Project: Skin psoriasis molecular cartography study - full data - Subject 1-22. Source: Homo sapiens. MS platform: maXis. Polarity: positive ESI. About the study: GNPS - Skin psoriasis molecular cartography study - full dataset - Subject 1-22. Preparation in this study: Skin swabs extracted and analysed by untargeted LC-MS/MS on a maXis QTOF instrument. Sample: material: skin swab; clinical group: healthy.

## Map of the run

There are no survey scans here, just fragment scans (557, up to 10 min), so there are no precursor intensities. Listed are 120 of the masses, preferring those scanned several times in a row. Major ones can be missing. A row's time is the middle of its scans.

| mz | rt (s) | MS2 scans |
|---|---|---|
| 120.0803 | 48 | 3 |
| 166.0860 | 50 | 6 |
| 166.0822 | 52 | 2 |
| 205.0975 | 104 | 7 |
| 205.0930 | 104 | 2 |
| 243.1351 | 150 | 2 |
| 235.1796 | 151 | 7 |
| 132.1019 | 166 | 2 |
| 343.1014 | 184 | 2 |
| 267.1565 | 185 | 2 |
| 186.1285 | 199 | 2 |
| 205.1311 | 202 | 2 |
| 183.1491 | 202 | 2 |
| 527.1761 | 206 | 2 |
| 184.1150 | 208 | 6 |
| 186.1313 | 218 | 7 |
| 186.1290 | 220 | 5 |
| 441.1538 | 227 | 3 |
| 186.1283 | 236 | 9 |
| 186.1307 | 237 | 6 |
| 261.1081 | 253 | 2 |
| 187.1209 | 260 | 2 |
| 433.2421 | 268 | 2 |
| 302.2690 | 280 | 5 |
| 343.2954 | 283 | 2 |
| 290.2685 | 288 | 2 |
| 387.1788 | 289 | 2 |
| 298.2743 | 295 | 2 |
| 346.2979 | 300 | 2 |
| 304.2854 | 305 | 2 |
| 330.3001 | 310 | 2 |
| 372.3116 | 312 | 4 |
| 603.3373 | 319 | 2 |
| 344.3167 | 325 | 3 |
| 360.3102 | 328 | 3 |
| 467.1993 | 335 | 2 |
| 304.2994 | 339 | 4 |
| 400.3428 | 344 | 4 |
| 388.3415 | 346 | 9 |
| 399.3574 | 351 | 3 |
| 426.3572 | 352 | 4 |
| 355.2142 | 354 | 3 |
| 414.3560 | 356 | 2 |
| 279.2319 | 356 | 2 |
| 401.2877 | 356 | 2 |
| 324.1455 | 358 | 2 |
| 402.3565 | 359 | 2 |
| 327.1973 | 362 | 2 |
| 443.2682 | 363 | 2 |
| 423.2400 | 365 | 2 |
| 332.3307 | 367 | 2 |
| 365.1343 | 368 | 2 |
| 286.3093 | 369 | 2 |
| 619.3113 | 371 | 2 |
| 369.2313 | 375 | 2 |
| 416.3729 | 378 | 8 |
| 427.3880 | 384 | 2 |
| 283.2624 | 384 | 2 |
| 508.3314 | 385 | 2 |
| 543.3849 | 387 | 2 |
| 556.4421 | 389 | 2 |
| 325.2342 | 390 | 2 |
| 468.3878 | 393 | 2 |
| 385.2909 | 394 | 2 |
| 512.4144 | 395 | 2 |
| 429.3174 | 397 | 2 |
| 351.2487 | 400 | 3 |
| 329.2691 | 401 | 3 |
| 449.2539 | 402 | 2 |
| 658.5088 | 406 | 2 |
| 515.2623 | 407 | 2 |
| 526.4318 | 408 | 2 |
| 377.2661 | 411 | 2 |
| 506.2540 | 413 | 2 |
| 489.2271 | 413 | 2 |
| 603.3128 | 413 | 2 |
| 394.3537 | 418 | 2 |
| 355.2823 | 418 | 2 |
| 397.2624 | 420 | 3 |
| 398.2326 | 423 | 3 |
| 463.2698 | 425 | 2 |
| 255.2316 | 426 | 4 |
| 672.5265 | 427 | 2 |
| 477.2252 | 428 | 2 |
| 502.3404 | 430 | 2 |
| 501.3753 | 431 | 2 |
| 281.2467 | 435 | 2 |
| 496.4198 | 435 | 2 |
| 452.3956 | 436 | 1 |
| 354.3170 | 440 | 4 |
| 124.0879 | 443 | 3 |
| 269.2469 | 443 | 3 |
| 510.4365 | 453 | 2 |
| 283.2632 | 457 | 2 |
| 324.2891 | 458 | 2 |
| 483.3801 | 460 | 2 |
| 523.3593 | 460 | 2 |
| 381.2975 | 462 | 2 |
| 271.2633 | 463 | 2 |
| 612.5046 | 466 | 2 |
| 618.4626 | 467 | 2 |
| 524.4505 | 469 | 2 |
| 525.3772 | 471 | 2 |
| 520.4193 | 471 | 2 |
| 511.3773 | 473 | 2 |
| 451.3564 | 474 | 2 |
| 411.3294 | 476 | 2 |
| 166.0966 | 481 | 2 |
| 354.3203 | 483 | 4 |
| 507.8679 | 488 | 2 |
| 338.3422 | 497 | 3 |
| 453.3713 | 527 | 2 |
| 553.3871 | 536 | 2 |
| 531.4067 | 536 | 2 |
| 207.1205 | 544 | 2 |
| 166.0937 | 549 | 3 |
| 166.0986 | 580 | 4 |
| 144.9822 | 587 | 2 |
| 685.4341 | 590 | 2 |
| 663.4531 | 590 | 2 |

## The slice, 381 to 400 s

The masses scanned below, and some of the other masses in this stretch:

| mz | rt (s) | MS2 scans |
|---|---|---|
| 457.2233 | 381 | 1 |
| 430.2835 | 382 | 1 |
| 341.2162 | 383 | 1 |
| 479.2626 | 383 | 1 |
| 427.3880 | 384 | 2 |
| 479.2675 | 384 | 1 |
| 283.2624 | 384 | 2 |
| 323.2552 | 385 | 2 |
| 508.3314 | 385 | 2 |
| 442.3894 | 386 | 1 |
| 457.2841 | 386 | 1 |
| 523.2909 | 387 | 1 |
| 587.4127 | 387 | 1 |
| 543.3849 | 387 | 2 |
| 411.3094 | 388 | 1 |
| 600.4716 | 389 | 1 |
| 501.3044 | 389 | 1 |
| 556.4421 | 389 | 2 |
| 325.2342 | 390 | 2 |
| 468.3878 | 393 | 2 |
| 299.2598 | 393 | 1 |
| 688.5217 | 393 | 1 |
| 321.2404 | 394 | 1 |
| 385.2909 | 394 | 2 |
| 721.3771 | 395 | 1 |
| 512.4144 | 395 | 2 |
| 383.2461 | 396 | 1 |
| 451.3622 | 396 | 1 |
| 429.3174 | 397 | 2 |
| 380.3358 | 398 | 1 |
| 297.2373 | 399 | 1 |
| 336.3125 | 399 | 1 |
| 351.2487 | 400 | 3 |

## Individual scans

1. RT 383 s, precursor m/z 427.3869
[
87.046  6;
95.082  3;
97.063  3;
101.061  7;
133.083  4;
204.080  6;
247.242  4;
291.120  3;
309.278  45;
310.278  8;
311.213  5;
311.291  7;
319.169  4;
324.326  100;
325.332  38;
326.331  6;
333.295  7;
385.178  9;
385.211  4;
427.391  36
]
[M+H]+ of C25H50N2O3; a weak lead is carboxymethyl-dimethyl-[3-(octadecanoylamino)propyl]azanium, CCCCCCCCCCCCCCCCCC(=O)NCCC[N+](C)(C)CC(=O)[O-] or something close to it. This scan alone may not settle the call.
Annotated peaks: 427.391 = precursor; 324.326 = C21H42NO+ (loss of C4H9NO2); 309.278 = C20H37O2+ (loss of C5H14N2O); 101.061 = C5H9O2+

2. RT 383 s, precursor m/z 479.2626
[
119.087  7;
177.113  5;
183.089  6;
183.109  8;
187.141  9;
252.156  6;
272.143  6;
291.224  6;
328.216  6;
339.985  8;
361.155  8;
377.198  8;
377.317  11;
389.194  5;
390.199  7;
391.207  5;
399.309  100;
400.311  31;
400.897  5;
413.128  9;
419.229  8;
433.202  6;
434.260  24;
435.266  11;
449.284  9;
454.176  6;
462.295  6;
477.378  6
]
[M+Na]+ of C21H44O8S; probably CCCCCCCCCCCCCOCCOCCOCCOCCOS(=O)(=O)O or a near isomer. This scan alone may not settle the call.
Annotated peaks: 399.309 = C21H44NaO5+ (loss of SO3); 389.194 = C17H34NaO6S+ (loss of C4H10O2); 177.113 = C8H17O4+; 119.087 = C9H11+

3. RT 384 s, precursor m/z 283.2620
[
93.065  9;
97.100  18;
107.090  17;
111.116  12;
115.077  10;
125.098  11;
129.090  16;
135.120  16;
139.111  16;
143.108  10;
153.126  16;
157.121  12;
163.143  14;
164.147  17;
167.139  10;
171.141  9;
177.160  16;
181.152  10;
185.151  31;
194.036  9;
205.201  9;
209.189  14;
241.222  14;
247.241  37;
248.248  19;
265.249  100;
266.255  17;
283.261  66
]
Ion formula C18H35O2+; adduct and structure open.

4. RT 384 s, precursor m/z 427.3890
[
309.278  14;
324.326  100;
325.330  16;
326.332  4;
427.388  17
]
[M+H]+ of C25H50N2O3; a weak lead is carboxymethyl-dimethyl-[3-(octadecanoylamino)propyl]azanium, CCCCCCCCCCCCCCCCCC(=O)NCCC[N+](C)(C)CC(=O)[O-] or something close to it.
Annotated peaks: 427.388 = precursor; 324.326 = C21H42NO+ (loss of C4H9NO2); 309.278 = C20H37O2+ (loss of C5H14N2O)

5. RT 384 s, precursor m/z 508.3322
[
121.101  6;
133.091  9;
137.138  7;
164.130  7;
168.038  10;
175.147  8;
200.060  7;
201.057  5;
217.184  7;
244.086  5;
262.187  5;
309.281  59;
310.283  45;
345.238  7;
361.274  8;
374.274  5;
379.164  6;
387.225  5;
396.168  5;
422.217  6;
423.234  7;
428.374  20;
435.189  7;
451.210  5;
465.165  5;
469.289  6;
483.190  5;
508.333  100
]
Neutral losses: SO3 to 428.374. Fragments with one fitting formula: 121.101 C9H13+. Formula: undetermined. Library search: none.

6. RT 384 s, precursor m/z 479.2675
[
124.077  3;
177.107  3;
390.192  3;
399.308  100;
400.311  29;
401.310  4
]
[M+Na]+ of C21H44O8S; a weak lead is CCCCCCCCCCCCCOCCOCCOCCOCCOS(=O)(=O)O or something close to it. This scan alone may not settle the call.
Annotated peaks: 399.308 = C21H44NaO5+ (loss of SO3)

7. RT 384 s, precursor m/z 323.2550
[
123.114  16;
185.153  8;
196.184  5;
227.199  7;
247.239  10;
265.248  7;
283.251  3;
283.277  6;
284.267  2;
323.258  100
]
Candidate ion formulas, none certain: C18H36NaO3+, score 0.09. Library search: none.

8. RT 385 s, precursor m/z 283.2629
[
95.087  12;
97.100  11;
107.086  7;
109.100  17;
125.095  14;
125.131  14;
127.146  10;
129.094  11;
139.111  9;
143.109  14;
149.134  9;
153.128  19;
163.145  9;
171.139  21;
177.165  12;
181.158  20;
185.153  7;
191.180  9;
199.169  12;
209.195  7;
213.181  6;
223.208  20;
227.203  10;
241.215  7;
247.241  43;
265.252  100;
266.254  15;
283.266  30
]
Ion formula C18H35O2+; adduct and structure open.
Annotated peaks: 283.266 = precursor; 265.252 = C18H33O+ (loss of H2O); 247.241 = C18H31+ (loss of 2 H2O); 241.215 = C15H29O2+ (loss of C3H6); 199.169 = C12H23O2+ (loss of C6H12); 185.153 = C11H21O2+ (loss of C7H14); 181.158 = C12H21O+ (loss of C6H14O); 171.139 = C10H19O2+ (loss of C8H16); 153.128 = C10H17O+ (loss of C8H18O); 149.134 = C11H17+; 139.111 = C9H15O+ (loss of C9H20O); 125.131 = C9H17+ (loss of C9H18O2); 125.095 = C8H13O+ (loss of C10H22O); 109.100 = C8H13+ (loss of C10H22O2); 107.086 = C8H11+; 97.100 = C7H13+ (loss of C11H22O2)

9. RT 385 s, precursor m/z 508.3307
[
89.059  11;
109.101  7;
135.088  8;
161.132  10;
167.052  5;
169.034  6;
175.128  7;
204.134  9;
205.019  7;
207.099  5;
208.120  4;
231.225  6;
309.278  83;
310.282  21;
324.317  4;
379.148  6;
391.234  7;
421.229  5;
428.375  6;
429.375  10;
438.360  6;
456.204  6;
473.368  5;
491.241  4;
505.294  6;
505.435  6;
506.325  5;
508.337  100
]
Fragments with one fitting formula: 109.101 C8H13+, 89.059 C4H9O2+. Formula: undetermined. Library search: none.

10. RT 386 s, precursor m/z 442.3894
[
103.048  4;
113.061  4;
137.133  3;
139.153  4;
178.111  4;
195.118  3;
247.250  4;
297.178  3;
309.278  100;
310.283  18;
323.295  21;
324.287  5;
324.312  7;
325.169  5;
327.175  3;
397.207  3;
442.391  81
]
Ion formula C26H52NO4+; adduct and structure open. This scan alone may not settle the call.
Annotated peaks: 442.391 = precursor; 323.295 = C21H39O2+ (loss of C5H13NO2); 309.278 = C20H37O2+ (loss of C6H15NO2)

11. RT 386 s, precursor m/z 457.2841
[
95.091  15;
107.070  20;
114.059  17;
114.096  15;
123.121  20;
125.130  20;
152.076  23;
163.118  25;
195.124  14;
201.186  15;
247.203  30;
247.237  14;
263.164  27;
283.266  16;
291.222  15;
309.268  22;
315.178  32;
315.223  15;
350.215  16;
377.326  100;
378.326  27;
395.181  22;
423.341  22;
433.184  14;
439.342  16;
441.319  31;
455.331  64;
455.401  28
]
Comes out with scan 2, and together they fit one molecule, C21H44O8S, as [M+Na]+ there and [M+H]+ here. So this ion is probably C21H45O8S+.

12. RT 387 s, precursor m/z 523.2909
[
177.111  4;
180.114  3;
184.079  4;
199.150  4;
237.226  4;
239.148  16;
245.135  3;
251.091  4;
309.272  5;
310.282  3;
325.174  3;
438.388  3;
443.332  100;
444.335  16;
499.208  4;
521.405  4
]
[M+Na]+ of C23H48O9S; a weak lead is CCCCCCCCCCCCCOCCOCCOCCOCCOCCOS(=O)(=O)O or something close to it. This scan alone may not settle the call.
Annotated peaks: 443.332 = C23H48NaO6+ (loss of SO3); 199.150 = C12H23S+; 177.111 = C8H17O4+

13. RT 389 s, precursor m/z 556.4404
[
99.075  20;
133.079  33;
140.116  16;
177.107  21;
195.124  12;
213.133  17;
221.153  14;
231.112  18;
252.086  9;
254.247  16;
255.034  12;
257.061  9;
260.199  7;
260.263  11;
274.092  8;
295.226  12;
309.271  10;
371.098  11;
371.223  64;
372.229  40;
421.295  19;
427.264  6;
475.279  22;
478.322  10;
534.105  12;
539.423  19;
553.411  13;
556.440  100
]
Best ion formula, uncertain: C28H62NO9+. Some main peaks are unassigned, so the spectrum may be mixed.

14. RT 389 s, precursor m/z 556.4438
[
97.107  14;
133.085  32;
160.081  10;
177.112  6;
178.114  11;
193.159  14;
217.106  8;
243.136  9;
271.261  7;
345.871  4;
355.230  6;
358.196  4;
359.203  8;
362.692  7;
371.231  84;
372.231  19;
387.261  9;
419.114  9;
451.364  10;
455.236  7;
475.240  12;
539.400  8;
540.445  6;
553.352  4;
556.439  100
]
Best ion formula, uncertain: C28H62NO9+.

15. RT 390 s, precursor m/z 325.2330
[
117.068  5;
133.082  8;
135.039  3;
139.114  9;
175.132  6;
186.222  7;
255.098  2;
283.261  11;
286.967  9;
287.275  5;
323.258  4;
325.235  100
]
Best ion formula, uncertain: C17H34NaO4+. This scan alone may not settle the call.

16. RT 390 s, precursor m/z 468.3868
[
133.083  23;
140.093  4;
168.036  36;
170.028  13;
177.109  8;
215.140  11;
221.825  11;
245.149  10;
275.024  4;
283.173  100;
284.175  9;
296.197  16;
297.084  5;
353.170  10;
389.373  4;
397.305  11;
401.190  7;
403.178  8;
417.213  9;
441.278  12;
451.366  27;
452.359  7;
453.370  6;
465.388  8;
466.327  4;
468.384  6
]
Best ion formula, uncertain: C24H54NO7+.

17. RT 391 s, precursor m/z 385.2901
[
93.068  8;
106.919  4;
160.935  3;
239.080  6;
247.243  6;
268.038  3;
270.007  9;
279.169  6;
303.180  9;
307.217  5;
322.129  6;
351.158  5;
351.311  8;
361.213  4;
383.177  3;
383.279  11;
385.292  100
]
Best ion formula, uncertain: C20H42NaO5+. This ion alone may not settle the call.

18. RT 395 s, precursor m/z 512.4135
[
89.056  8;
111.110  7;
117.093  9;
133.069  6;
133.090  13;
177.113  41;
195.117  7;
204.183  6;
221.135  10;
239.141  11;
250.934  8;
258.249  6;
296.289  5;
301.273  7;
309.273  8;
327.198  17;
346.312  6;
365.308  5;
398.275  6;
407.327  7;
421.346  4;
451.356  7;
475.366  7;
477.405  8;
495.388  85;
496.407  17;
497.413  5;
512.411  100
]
Best ion formula, uncertain: C26H58NO8+.
Ranked candidates for C26H54O8 [M+NH4]+: Dodecylheptaglycol, CCCCCCCCCCCCOCCOCCOCCOCCOCCOCCOCCO: 0.38; other: 0.62
Annotated peaks: 512.411 = precursor; 495.388 = C26H55O8+ (loss of NH3); 398.275 = C18H40NO8+ (loss of C8H18); 365.308 = C23H41O3+; 195.117 = C15H15+; 177.113 = C8H17O4+

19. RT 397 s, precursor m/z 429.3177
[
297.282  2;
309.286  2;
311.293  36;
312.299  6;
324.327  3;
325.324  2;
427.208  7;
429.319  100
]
Best ion formula, uncertain: C24H45O6+. This scan alone may not settle the call.
Annotated peaks: 429.319 = precursor; 311.293 = C20H39O2+ (loss of C4H6O4)

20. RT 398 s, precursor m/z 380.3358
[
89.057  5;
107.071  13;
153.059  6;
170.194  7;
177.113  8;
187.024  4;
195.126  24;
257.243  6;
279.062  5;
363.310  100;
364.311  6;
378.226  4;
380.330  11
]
[M+NH4]+ of C20H42O5; probably 3,6,9,12-Tetraoxatetracosan-1-ol, CCCCCCCCCCCCOCCOCCOCCOCCO or a near isomer.
Annotated peaks: 363.310 = C20H43O5+ (loss of NH3)

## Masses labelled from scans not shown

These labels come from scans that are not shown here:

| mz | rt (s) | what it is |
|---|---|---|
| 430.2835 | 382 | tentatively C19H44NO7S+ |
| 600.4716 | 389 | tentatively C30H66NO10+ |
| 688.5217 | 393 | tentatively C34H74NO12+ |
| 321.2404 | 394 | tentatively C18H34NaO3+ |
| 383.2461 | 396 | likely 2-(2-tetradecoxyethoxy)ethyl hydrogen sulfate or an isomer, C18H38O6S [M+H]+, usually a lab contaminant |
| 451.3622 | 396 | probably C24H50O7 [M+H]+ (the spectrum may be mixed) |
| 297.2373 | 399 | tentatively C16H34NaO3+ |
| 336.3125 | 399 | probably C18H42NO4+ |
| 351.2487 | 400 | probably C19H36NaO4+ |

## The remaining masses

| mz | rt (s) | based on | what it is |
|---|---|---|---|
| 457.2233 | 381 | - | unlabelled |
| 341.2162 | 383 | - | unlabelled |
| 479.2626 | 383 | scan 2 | likely CCCCCCCCCCCCCOCCOCCOCCOCCOS(=O)(=O)O or an isomer, C21H44O8S [M+Na]+, usually a lab contaminant |
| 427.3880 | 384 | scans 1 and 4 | tentatively carboxymethyl-dimethyl-[3-(octadecanoylamino)propyl]azanium or an isomer, C25H50N2O3 [M+H]+, usually a lab contaminant |
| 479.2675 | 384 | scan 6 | tentatively CCCCCCCCCCCCCOCCOCCOCCOCCOS(=O)(=O)O or an isomer, C21H44O8S [M+Na]+, usually a lab contaminant |
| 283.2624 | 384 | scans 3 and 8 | probably C18H35O2+ |
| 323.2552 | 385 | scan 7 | unlabelled |
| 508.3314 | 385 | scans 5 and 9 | unlabelled |
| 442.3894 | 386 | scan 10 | probably C26H52NO4+ |
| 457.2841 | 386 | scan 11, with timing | probably [M+H]+ of the molecule that gives 479.2626 (likely CCCCCCCCCCCCCOCCOCCOCCOCCOS(=O)(=O)O or an isomer), usually a lab contaminant |
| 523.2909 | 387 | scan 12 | tentatively CCCCCCCCCCCCCOCCOCCOCCOCCOCCOS(=O)(=O)O or an isomer, C23H48O9S [M+Na]+, usually a lab contaminant |
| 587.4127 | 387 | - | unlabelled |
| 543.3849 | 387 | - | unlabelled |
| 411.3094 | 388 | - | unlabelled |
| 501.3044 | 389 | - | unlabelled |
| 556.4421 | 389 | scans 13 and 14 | tentatively C28H62NO9+ (the spectrum may be mixed) |
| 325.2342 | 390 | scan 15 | tentatively C17H34NaO4+ |
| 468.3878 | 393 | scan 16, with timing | probably [M+NH4]+ of the molecule that gives 451.3622 (C24H50O7) |
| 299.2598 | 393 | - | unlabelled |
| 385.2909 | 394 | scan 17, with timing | probably [M+Na]+ of the molecule that gives 380.3358 (likely 3,6,9,12-Tetraoxatetracosan-1-ol or an isomer), usually a lab contaminant |
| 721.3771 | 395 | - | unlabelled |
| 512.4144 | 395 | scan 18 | tentatively C26H58NO8+ |
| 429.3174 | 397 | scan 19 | tentatively C24H45O6+ |
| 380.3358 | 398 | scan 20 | likely 3,6,9,12-Tetraoxatetracosan-1-ol or an isomer, C20H42O5 [M+NH4]+, usually a lab contaminant |

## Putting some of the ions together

- At 383 s, 2 masses probably come from one molecule, likely CCCCCCCCCCCCCOCCOCCOCCOCCOS(=O)(=O)O or an isomer (C21H44O8S), usually a lab contaminant: 479.2626 [M+Na]+ and 457.2841 [M+H]+.
- At 396 s, 2 masses probably come from one molecule, C24H50O7: 451.3622 [M+H]+ and 468.3878 [M+NH4]+.
- At 398 s, 2 masses probably come from one molecule, likely 3,6,9,12-Tetraoxatetracosan-1-ol or an isomer (C20H42O5), usually a lab contaminant: 380.3358 [M+NH4]+ and 385.2909 [M+Na]+.